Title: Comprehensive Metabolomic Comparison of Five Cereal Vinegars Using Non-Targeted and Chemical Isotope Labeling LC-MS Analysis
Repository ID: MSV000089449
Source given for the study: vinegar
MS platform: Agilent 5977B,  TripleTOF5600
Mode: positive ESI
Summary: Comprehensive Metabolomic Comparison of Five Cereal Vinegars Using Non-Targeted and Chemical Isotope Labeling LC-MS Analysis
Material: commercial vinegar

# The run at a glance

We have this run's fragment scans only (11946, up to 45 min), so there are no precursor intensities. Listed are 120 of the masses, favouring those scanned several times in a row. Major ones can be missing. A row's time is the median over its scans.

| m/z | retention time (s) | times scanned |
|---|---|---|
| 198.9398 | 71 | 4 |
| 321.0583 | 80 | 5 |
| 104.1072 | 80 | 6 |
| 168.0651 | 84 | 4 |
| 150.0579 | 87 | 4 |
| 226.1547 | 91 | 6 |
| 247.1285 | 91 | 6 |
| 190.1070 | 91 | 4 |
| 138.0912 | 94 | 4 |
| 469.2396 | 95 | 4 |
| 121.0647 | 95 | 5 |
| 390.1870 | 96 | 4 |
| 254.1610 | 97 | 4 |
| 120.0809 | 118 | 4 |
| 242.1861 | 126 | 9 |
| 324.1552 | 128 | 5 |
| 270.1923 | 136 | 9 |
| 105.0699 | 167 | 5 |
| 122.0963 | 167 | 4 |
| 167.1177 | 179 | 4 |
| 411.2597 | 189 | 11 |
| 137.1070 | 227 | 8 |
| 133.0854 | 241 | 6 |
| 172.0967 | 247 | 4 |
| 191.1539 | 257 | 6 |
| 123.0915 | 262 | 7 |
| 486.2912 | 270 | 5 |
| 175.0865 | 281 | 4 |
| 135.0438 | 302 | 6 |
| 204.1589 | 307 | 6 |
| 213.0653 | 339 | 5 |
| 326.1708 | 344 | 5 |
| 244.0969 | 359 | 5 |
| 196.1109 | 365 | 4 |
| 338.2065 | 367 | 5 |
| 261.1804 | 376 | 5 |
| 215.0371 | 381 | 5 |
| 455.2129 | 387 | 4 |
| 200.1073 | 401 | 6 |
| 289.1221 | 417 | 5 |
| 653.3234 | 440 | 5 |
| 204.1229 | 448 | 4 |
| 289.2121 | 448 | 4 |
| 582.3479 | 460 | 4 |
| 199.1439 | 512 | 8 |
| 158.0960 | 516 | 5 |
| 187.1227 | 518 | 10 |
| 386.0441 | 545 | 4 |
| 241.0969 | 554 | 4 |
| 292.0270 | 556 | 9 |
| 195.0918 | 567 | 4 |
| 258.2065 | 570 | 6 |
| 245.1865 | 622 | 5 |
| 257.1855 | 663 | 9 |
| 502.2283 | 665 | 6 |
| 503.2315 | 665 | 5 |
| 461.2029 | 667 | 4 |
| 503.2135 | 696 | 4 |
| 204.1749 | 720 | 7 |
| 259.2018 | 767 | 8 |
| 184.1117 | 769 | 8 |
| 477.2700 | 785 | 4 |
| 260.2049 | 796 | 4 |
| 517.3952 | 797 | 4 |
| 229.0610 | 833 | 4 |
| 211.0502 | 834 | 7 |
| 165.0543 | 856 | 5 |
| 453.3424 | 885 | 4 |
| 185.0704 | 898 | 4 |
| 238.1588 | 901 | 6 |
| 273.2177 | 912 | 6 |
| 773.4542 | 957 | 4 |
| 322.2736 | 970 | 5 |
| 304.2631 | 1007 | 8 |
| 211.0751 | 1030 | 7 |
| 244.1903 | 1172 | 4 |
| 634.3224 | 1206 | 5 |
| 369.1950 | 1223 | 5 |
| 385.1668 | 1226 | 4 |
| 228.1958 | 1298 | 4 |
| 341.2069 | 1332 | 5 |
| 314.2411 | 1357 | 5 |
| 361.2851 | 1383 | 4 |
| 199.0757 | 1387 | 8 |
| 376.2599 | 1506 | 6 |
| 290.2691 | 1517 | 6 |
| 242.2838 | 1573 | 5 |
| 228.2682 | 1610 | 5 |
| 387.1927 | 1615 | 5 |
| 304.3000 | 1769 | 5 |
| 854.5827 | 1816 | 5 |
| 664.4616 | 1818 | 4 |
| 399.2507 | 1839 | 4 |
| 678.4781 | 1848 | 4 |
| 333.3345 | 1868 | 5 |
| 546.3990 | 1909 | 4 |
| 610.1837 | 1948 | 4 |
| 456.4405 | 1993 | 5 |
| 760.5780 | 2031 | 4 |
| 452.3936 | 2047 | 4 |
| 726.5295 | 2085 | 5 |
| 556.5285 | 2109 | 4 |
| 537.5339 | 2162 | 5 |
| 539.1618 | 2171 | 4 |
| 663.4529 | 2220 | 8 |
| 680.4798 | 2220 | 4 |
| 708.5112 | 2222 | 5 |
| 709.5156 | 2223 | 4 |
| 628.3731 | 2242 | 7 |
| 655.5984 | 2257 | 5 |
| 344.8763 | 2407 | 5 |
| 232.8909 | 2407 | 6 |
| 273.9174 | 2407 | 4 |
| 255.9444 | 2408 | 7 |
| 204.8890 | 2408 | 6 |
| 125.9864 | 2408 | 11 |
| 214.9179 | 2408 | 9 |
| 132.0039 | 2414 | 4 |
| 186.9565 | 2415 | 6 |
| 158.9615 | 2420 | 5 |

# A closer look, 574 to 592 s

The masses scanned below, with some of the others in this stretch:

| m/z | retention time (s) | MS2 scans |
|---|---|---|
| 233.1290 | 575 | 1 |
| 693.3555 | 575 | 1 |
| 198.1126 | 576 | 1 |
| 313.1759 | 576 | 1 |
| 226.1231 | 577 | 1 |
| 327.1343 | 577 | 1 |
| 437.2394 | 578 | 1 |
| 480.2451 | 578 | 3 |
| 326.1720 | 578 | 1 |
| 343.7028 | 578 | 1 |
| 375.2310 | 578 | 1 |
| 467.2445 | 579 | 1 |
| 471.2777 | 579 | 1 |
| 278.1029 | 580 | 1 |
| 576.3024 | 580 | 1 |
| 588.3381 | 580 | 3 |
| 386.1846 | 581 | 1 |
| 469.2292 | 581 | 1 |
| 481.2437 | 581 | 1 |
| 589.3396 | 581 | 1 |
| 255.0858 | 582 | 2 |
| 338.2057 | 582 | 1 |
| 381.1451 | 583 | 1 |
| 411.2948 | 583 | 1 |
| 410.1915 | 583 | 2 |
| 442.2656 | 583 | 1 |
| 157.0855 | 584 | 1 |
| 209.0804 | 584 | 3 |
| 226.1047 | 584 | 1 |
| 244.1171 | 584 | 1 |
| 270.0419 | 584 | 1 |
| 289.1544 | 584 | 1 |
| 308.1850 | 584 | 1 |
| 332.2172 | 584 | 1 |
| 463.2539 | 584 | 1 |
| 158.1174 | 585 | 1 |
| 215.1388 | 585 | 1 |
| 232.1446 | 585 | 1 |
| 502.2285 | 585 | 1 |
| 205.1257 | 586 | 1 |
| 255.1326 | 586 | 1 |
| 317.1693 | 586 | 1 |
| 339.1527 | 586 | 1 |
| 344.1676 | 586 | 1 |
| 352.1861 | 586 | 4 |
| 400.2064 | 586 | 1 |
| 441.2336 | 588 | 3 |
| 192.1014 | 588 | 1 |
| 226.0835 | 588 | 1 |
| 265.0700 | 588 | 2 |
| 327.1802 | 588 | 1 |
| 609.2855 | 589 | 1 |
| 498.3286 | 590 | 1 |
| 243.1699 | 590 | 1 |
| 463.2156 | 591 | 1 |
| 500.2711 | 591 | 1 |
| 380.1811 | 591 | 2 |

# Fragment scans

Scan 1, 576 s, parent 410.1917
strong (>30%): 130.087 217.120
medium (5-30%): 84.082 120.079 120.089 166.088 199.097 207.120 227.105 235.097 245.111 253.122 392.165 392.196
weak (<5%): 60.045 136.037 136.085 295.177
C19H28N3O7+; most likely C19H27N3O7 as [M+H]+. No structure assigned. Confidence 0.81.
Assigned peaks:
  84.082 = C5H10N+
  130.087 = C6H12NO2+
  199.097 = C10H15O4+
  217.120 = C9H17N2O4+
  227.105 = C13H13N3O+•
  235.097 = C13H15O4+
  253.122 = C17H17O2+

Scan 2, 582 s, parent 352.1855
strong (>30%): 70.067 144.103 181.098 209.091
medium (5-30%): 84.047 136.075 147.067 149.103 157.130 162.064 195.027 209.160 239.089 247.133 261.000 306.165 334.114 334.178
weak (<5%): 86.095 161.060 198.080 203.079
Tentative composition C17H26N3O5+. The call may need more than this one scan.

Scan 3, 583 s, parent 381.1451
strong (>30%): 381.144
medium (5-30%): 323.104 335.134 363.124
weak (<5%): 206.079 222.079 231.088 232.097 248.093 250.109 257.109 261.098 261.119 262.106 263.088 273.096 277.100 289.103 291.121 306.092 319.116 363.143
Tentative composition C21H21N2O5+. A better scan would help confirm this.

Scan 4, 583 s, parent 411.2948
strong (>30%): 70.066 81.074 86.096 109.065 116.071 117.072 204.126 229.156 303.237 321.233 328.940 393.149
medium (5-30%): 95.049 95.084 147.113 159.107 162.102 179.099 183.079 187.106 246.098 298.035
Fragments with one fitting formula: 147.113 C6H15N2O2+, 116.071 C5H10NO2+, 86.096 C5H12N+, 70.066 C4H8N+. Often a marker: 86.096 (leucine or isoleucine immonium), 70.066 (proline immonium); isomers are possible. No confident formula. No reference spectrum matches.

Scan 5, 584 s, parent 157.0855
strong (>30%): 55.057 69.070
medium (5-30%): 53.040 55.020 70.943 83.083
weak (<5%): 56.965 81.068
Tentative composition C8H13O3+. The call may need more than this one scan. Some main peaks are unassigned, so the spectrum may be mixed.

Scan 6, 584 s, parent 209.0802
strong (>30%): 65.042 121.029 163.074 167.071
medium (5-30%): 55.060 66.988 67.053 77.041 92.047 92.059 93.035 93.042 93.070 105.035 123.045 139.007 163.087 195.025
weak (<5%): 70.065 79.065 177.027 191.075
C11H13O4+; most likely C11H12O4 as [M+H]+. No structure assigned.

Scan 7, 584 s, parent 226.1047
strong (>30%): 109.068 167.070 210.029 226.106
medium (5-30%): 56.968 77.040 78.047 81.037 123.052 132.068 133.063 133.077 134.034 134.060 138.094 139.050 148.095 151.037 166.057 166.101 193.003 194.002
Tentative composition C9H17NNaO4+. This ion alone may not settle the call. Confidence 0.77.
Assigned peaks:
  77.040 = C6H5+
  78.047 = C6H6+•
  133.063 = C7H10NaO+ loss of C2H7NO3
  134.060 = C8H8NO+
  151.037 = C6H8NaO3+ loss of C3H9NO
  167.070 = C9H11O3+
  226.106 = C9H17NNaO4+ precursor

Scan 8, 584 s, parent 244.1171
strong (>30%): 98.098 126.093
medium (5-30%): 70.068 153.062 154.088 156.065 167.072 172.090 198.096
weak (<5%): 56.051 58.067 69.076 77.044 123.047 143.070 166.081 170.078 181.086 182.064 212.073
Tentative composition C11H18NO5+. This ion alone may not settle the call. Confidence 0.52.
Assigned peaks:
  154.088 = C8H12NO2+ loss of C3H6O3
  156.065 = C7H10NO3+ loss of C4H8O2
  181.086 = C10H13O3+ loss of CH5NO2

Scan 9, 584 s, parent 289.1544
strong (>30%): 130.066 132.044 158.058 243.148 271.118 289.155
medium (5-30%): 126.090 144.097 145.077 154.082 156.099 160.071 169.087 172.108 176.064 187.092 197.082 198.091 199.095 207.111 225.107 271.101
C16H21N2O3+; most likely C16H20N2O3 as [M+H]+. No structure assigned.

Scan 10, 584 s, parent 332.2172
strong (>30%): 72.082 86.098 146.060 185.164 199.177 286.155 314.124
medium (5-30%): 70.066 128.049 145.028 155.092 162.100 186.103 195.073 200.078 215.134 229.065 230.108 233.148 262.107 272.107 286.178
Tentative composition C15H30N3O5+. The call may need more than this one scan.

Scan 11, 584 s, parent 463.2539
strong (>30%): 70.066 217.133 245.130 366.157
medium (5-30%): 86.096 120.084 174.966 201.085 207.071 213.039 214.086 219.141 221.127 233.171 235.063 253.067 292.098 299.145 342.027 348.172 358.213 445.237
Tentative composition C23H35N4O6+. Confidence 0.59.
Assigned peaks:
  70.066 = C4H8N+
  86.096 = C5H12N+
  207.071 = C5H11N4O5+
  214.086 = C13H12NO2+
  217.133 = C13H17N2O+
  235.063 = C13H7N4O+
  245.130 = C14H17N2O2+
  348.172 = C21H22N3O2+
  358.213 = C20H28N3O3+
  366.157 = C21H22N2O4+•
Ranked candidates for C23H34N4O6 [M+H]+:
  CCC(C)C(NC(=O)C1CCCN1C(=O)C(N)Cc1ccccc1)C(=O)NC(CO)C(=O)O: 0.13
  CCC(C)C(NC(=O)C(Cc1ccccc1)NC(=O)C1CCCN1)C(=O)NC(CO)C(=O)O (in silico): 0.03
  not listed: 0.84

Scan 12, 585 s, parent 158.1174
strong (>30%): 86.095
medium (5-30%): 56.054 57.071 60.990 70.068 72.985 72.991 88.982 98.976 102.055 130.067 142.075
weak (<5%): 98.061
Ion formula C8H16NO2+; adduct and structure open. A better scan would help confirm this.

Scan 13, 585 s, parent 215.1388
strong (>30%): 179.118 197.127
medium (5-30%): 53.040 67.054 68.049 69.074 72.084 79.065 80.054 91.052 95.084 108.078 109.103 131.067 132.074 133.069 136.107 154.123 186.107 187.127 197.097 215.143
Ion formula C10H19N2O3+; adduct and structure open. A better scan would help confirm this.

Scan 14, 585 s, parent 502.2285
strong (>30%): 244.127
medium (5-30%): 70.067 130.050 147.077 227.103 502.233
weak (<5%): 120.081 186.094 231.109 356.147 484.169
Likely NC(=O)CCC(NC(=O)C1CCCN1C(=O)C(Cc1ccccc1)NC(=O)C1CCC(=O)N1)C(=O)O or a close isomer (C24H31N5O7, [M+H]+). Confidence 0.71.
Assigned peaks:
  130.050 = C5H8NO3+
  147.077 = C5H11N2O3+
  227.103 = C10H15N2O4+
  231.109 = C8H15N4O4+
  244.127 = C5H18N5O6+
  502.233 = C24H32N5O7+ precursor

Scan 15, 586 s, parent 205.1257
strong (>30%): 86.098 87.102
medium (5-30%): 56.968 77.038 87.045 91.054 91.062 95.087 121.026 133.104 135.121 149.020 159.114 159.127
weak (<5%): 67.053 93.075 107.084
Fragments with one fitting formula: 87.045 C4H7O2+. No confident formula. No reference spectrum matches.

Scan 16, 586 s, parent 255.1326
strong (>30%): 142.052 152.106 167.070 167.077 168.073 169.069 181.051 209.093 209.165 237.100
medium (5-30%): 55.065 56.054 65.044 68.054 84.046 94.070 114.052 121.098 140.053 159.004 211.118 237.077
Tentative composition C12H19N2O4+. This ion alone may not settle the call. Confidence 0.59.
Assigned peaks:
  84.046 = C4H6NO+
  121.098 = C4H13N2O2+
  142.052 = C9H6N2+•
  152.106 = C9H14NO+
  167.070 = C9H11O3+ loss of C3H8N2O
  181.051 = C9H9O4+ loss of C3H10N2
  209.093 = C10H13N2O3+ loss of C2H6O
  237.100 = C12H15NO4+•

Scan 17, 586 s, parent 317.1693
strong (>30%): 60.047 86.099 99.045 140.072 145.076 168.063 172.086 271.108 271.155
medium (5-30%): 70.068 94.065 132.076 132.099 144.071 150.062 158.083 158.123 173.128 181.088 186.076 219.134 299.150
Fragments with one fitting formula: 145.076 C9H9N2+, 99.045 C5H7O2+, 94.065 C6H8N+. No confident formula. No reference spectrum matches.

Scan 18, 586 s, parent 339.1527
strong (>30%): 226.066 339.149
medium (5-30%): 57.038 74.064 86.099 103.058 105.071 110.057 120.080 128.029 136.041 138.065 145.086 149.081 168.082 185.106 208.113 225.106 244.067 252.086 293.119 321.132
Fragments with one fitting formula: 105.071 C8H9+. No confident formula. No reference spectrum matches.

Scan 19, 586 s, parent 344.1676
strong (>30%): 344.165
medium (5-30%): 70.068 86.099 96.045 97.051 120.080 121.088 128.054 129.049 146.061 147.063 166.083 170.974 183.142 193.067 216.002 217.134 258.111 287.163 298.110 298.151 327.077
Tentative composition C19H23N2O4+. What was isolated is the M+1 isotope of that ion.

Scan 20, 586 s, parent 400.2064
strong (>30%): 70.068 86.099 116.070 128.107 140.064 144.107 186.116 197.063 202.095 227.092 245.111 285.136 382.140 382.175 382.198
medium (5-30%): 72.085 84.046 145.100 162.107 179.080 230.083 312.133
Neutral losses: H2O to 382.198. Fragments with one fitting formula: 84.046 C4H6NO+. Often a marker: 84.046 (glutamate or glutamine fragment); isomers are possible. No confident formula. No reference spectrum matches.

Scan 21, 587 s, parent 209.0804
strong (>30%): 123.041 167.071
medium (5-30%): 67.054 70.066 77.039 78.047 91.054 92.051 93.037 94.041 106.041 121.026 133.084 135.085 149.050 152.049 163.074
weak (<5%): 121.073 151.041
C11H13O4+; most likely C11H12O4 as [M+H]+. No structure assigned.

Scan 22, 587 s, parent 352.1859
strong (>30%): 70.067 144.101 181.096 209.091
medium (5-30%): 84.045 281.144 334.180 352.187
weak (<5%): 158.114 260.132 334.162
Tentative composition C15H27N3NaO5+. This ion alone may not settle the call.

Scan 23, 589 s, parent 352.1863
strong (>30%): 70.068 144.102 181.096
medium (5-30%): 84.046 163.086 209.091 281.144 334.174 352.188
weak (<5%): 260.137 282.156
C17H26N3O5+; most likely C17H25N3O5 as [M+H]+. No structure assigned. Confidence 0.88.
Assigned peaks:
  84.046 = C4H6NO+
  144.102 = C7H14NO2+
  163.086 = C9H11N2O+
  352.188 = C17H26N3O5+ precursor
Ranked candidates for C17H25N3O5 [M+H]+:
  CCOC(=O)C1CCCN1C(=O)C1CCCN1C(=O)C1CCC(=O)N1 (in silico): 0.19
  not listed: 0.81

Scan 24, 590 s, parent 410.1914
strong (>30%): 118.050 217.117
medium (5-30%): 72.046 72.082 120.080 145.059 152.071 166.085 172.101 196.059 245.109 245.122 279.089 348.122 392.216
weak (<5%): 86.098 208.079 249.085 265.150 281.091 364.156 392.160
C19H28N3O7+; most likely C19H27N3O7 as [M+H]+. No structure assigned.

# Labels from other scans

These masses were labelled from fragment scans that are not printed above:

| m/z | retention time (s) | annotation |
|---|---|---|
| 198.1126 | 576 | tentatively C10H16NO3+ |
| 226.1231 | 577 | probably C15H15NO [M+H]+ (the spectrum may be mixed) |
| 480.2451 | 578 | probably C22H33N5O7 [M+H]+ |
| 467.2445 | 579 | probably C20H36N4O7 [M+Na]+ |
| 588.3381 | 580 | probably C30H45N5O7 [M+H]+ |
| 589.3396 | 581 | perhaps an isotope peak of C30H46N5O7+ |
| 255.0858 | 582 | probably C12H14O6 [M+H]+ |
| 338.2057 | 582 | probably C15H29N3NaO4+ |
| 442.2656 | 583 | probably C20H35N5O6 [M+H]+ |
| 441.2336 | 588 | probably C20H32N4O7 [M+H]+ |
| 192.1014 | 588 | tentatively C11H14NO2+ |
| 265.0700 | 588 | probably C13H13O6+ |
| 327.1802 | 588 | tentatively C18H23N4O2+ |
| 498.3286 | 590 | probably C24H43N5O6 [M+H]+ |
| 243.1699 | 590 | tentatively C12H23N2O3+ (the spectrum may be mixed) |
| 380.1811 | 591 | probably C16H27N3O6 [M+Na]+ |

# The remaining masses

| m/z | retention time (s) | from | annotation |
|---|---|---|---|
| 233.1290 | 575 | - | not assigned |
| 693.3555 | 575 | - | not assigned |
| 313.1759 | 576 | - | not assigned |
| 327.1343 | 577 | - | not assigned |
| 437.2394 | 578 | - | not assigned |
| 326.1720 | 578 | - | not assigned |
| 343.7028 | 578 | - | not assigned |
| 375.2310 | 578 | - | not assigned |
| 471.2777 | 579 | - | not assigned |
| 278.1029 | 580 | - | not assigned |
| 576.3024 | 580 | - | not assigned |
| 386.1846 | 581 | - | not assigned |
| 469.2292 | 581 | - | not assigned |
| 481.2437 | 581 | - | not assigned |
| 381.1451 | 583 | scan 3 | tentatively C21H21N2O5+ |
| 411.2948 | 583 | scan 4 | not assigned |
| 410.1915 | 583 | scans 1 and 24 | probably C19H27N3O7 [M+H]+ |
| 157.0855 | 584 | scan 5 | tentatively C8H13O3+ (the spectrum may be mixed) |
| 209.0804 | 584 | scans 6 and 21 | probably C11H12O4 [M+H]+ |
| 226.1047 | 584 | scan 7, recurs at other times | tentatively C9H17NNaO4+ (perhaps background, or a peak's tail) |
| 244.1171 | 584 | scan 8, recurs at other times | tentatively C11H18NO5+ (perhaps background, or a peak's tail) |
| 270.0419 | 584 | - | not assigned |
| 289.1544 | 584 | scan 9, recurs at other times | probably C16H20N2O3 [M+H]+ (perhaps background, or a peak's tail) |
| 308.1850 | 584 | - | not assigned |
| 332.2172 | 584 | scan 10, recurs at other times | tentatively C15H30N3O5+ (perhaps background, or a peak's tail) |
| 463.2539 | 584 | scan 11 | tentatively C23H35N4O6+ |
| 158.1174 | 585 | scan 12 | probably C8H16NO2+ |
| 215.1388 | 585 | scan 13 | probably C10H19N2O3+ |
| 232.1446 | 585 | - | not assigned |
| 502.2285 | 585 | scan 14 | likely NC(=O)CCC(NC(=O)C1CCCN1C(=O)C(Cc1ccccc1)NC(=O)C1CCC(=O)N1)C(=O)O or an isomer, C24H31N5O7 [M+H]+ |
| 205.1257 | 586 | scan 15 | not assigned |
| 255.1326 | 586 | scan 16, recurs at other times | tentatively C12H19N2O4+ (perhaps background, or a peak's tail) |
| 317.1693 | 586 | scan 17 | not assigned |
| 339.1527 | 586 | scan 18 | not assigned |
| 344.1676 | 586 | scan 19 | perhaps an isotope peak of C19H23N2O4+ |
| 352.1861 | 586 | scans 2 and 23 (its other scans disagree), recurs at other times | probably C17H25N3O5 [M+H]+ (perhaps background, or a peak's tail) |
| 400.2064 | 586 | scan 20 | not assigned |
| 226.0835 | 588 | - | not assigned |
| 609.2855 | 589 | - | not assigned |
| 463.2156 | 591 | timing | probably [M+Na]+ of the molecule that gives 441.2336 (C20H32N4O7) |
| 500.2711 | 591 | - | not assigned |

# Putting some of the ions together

- At 588 s, 2 masses probably come from one molecule, C20H32N4O7: 441.2336 [M+H]+ and 463.2156 [M+Na]+.